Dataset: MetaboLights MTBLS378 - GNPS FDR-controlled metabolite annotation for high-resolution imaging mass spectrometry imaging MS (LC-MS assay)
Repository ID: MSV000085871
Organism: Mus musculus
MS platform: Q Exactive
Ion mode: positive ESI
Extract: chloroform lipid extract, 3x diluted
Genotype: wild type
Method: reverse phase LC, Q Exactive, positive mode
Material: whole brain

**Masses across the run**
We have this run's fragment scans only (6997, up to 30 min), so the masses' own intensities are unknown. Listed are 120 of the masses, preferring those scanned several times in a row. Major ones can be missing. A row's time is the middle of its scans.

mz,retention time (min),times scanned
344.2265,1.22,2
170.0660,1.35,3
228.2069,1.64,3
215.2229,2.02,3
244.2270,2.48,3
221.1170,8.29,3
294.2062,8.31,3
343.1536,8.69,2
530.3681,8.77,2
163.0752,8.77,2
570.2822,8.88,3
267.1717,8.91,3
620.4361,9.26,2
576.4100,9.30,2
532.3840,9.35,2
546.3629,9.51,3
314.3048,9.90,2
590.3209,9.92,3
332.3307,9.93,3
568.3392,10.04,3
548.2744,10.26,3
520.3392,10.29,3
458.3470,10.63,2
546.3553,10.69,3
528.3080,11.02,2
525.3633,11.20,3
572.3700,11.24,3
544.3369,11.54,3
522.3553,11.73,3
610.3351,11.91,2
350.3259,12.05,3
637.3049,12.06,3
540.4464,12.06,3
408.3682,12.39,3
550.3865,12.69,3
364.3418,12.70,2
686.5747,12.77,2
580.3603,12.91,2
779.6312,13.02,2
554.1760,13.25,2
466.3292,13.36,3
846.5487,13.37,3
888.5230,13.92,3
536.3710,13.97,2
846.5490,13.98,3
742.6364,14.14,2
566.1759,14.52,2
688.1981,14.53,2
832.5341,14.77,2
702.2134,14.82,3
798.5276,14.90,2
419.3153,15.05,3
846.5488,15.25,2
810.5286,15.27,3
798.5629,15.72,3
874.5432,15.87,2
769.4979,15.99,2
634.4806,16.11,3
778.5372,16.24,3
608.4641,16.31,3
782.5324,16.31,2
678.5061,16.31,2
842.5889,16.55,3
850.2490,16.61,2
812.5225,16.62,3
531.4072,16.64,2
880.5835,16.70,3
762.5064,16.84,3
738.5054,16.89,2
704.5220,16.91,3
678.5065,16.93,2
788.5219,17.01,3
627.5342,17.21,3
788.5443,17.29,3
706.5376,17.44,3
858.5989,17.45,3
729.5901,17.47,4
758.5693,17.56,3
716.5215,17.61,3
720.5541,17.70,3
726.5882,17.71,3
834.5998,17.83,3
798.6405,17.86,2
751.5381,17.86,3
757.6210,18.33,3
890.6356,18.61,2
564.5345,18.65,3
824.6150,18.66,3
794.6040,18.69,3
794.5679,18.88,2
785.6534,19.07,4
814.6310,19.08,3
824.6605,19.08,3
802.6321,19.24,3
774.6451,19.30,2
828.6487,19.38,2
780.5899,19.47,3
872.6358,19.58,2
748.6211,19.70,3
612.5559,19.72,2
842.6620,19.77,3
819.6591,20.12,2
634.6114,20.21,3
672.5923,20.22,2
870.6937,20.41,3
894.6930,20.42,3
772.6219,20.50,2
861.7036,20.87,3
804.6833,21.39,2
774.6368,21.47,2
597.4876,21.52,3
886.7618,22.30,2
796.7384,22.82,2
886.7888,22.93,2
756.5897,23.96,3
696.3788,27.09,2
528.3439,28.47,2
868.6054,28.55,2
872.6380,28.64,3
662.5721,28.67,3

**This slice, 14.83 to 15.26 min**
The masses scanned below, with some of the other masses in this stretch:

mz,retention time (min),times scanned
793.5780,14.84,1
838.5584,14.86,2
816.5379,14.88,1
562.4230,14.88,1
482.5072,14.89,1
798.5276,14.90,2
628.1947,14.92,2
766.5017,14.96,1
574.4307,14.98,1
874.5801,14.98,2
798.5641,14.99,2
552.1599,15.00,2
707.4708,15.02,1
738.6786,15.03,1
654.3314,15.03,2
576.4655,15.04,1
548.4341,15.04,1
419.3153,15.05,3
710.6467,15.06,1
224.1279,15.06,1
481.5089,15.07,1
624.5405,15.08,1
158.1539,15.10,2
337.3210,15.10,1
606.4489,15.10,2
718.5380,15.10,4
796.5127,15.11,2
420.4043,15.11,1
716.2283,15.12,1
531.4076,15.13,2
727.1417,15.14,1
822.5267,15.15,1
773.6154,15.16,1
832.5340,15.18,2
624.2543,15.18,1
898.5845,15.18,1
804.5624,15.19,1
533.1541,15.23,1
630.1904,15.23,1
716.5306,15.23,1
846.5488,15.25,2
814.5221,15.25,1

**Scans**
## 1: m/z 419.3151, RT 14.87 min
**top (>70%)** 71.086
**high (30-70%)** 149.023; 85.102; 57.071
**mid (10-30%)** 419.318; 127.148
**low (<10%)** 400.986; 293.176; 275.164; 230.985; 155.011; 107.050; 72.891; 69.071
Bis(3,5,5-trimethylhexyl) phthalate, C26H42O4, [M+H]+, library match (level 2). SMILES CC(CCOC(=O)c1ccccc1C(=O)OCCC(C)CC(C)(C)C)CC(C)(C)C The spectrum does not separate it from Diisononyl phthalate (CC(C)CCCCCCOC(=O)c1ccccc1C(=O)OCCCCCCC(C)C).
Peak assignments: 419.318 precursor; 293.176 C17H25O4+ loss of C9H18; 149.023 C8H5O3+; 127.148 C9H19+; 85.102 C6H13+; 71.086 C5H11+; 57.071 C4H9+

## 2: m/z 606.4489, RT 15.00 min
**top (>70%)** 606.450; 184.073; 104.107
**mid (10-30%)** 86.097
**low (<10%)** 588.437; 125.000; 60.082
Fragments are those of a lysophosphatidylcholine. Mass fits LPC 24:1, C32H64NO7P, as [M+H]+. Double-bond position and branching are not determined.
Peak assignments: 606.450 precursor; 125.000 C2H6O4P+; 104.107 C5H14NO+; 86.097 C5H12N+; 60.082 C3H10N+

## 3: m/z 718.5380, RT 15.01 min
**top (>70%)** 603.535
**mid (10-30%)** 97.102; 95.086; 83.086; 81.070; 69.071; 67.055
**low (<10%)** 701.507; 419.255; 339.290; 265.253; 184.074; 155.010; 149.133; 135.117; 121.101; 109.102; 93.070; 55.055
Composition C39H77NO8P+; not identified further.

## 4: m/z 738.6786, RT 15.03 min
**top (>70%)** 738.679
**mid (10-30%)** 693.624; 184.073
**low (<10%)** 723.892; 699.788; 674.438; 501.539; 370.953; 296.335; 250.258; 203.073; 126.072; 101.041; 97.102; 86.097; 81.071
Neutral losses: C2H7N to 693.624. Fragments with one fitting formula: 97.102 C7H13+, 86.097 C5H12N+, 81.071 C6H9+. No formula scored well. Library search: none.

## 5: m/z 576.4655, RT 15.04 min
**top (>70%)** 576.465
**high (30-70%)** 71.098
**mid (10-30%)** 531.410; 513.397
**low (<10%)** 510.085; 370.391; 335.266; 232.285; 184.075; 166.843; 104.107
Neutral losses: C2H7N to 531.410. Fragments with one fitting formula: 104.107 C5H14NO+. No formula scored well. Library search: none.

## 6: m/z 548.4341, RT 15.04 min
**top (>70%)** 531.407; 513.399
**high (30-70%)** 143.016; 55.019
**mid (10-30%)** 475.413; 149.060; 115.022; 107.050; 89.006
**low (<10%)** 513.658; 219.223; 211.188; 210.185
Ion formula probably C30H62NO5S+.
Peak assignments: 513.399 C30H57O4S+ loss of H2O + NH3; 210.185 C13H24NO+; 149.060 C9H9O2+; 143.016 C6H7O2S+; 115.022 C5H7OS+; 107.050 C7H7O+; 89.006 C3H5OS+; 55.019 C3H3O+

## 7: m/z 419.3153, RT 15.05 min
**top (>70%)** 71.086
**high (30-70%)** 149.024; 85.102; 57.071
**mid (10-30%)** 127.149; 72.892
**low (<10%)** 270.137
Ion C26H43O4+; neutral C26H42O4, RDBE 6; structure open.
Peak assignments: 149.024 C8H5O3+; 127.149 C9H19+; 85.102 C6H13+; 71.086 C5H11+; 57.071 C4H9+

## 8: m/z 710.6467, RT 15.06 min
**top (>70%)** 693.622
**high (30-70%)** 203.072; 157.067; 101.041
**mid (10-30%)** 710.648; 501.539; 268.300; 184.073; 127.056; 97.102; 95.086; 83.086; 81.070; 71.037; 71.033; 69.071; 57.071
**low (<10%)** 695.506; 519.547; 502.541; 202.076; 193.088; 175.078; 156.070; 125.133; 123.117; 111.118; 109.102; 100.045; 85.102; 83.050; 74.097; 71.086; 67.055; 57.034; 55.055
Neutral losses: NH3 to 693.622. Fragments with one fitting formula: 111.118 C8H15+, 109.102 C8H13+, 97.102 C7H13+, 95.086 C7H11+, 83.086 C6H11+, 81.070 C6H9+, 71.086 C5H11+, 69.071 C5H9+, 57.071 C4H9+. No formula scored well. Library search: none.

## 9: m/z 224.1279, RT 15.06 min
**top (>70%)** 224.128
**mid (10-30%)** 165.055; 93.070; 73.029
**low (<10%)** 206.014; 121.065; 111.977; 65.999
Ion formula probably C12H18NO3+.
Peak assignments: 224.128 precursor; 165.055 C9H9O3+ loss of C3H9N; 121.065 C8H9O+ loss of C4H9NO2; 93.070 C7H9+ loss of C5H9NO3; 73.029 C3H5O2+ loss of C9H13NO

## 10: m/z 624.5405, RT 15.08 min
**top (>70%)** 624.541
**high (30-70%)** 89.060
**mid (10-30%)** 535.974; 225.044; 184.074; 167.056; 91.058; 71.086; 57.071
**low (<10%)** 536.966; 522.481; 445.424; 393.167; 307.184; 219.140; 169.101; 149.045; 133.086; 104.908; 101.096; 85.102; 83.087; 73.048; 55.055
Fragments with one fitting formula: 133.086 C6H13O3+, 101.096 C6H13O+, 89.060 C4H9O2+, 85.102 C6H13+, 71.086 C5H11+. No formula scored well. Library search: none.

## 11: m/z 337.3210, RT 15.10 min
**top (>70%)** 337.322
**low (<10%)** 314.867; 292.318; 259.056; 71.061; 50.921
Ion formula probably C21H41N2O+.

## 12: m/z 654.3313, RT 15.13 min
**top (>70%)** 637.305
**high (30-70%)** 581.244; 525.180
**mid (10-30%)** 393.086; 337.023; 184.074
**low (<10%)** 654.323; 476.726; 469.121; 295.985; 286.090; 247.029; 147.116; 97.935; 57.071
Ion formula probably C33H54NO8P2+.

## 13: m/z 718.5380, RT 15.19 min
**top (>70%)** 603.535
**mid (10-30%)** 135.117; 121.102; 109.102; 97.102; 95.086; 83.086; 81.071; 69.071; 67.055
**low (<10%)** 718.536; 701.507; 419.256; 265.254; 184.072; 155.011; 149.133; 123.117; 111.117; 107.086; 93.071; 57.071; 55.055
Composition C39H77NO8P+; not identified further.
Peak assignments: 718.536 precursor; 419.256 C21H40O6P+; 265.254 C18H33O+; 155.011 C3H8O5P+; 149.133 C11H17+; 135.117 C10H15+; 121.102 C9H13+; 111.117 C8H15+; 109.102 C8H13+; 107.086 C8H11+; 97.102 C7H13+; 95.086 C7H11+; 93.071 C7H9+; 83.086 C6H11+; 81.071 C6H9+; 69.071 C5H9+; 67.055 C5H7+; 57.071 C4H9+; 55.055 C4H7+

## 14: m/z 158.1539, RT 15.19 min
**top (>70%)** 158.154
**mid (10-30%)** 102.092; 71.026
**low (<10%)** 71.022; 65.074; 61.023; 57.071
C9H20NO+; most likely C9H19NO as [M+H]+. No structure assigned. A better scan would help confirm this.
Peak assignments: 158.154 precursor; 102.092 C5H12NO+ loss of C4H8; 57.071 C4H9+ loss of C5H11NO

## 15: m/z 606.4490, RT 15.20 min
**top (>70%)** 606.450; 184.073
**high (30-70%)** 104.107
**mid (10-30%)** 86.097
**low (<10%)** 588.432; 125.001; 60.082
Lipid: LPC 24:1 (C32H64NO7P, [M+H]+).
Peak assignments: 606.450 precursor; 125.001 C2H6O4P+; 104.107 C5H14NO+; 86.097 C5H12N+; 60.082 C3H10N+

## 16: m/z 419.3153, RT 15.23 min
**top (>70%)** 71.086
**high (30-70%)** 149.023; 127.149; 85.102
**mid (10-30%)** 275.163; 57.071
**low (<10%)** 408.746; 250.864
Likely Diisononyl phthalate, CC(C)CCCCCCOC(=O)c1ccccc1C(=O)OCCCCCCC(C)C or a close isomer (C26H42O4, [M+H]+). Class: Benzene and substituted derivatives.
Peak assignments: 149.023 C8H5O3+; 127.149 C9H19+; 85.102 C6H13+; 71.086 C5H11+; 57.071 C4H9+

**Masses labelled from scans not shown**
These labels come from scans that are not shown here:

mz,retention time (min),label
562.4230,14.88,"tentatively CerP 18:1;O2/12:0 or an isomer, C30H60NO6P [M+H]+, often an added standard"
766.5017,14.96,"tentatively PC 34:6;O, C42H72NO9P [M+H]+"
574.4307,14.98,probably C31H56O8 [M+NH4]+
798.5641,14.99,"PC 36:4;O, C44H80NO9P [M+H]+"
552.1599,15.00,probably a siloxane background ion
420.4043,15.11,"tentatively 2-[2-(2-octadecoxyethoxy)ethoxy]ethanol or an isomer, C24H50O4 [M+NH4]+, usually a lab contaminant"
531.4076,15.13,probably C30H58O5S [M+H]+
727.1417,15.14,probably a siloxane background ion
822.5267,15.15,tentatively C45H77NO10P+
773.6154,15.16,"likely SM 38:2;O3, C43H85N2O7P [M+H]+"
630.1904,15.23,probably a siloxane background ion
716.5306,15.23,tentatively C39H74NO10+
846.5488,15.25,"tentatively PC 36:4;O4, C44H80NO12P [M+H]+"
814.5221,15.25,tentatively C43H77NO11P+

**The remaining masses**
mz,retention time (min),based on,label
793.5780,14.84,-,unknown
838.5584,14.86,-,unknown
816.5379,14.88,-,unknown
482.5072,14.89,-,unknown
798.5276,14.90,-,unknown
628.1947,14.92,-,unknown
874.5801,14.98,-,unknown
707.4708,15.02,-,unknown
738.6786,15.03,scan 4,unknown
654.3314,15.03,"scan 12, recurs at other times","tentatively C33H54NO8P2+ (perhaps background, or a peak's tail)"
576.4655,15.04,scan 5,unknown
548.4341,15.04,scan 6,tentatively C30H62NO5S+
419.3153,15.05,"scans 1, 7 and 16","putatively Bis(3,5,5-trimethylhexyl) phthalate or an isomer, C26H42O4 [M+H]+, usually a lab contaminant"
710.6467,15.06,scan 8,unknown
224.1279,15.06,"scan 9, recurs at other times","tentatively C12H18NO3+ (perhaps background, or a peak's tail)"
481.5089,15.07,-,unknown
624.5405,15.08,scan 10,unknown
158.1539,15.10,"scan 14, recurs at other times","probably C9H19NO [M+H]+ (perhaps background, or a peak's tail)"
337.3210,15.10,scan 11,tentatively C21H41N2O+
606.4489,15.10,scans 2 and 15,"LPC 24:1, C32H64NO7P [M+H]+"
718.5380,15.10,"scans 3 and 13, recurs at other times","probably C39H77NO8P+ (perhaps background, or a peak's tail)"
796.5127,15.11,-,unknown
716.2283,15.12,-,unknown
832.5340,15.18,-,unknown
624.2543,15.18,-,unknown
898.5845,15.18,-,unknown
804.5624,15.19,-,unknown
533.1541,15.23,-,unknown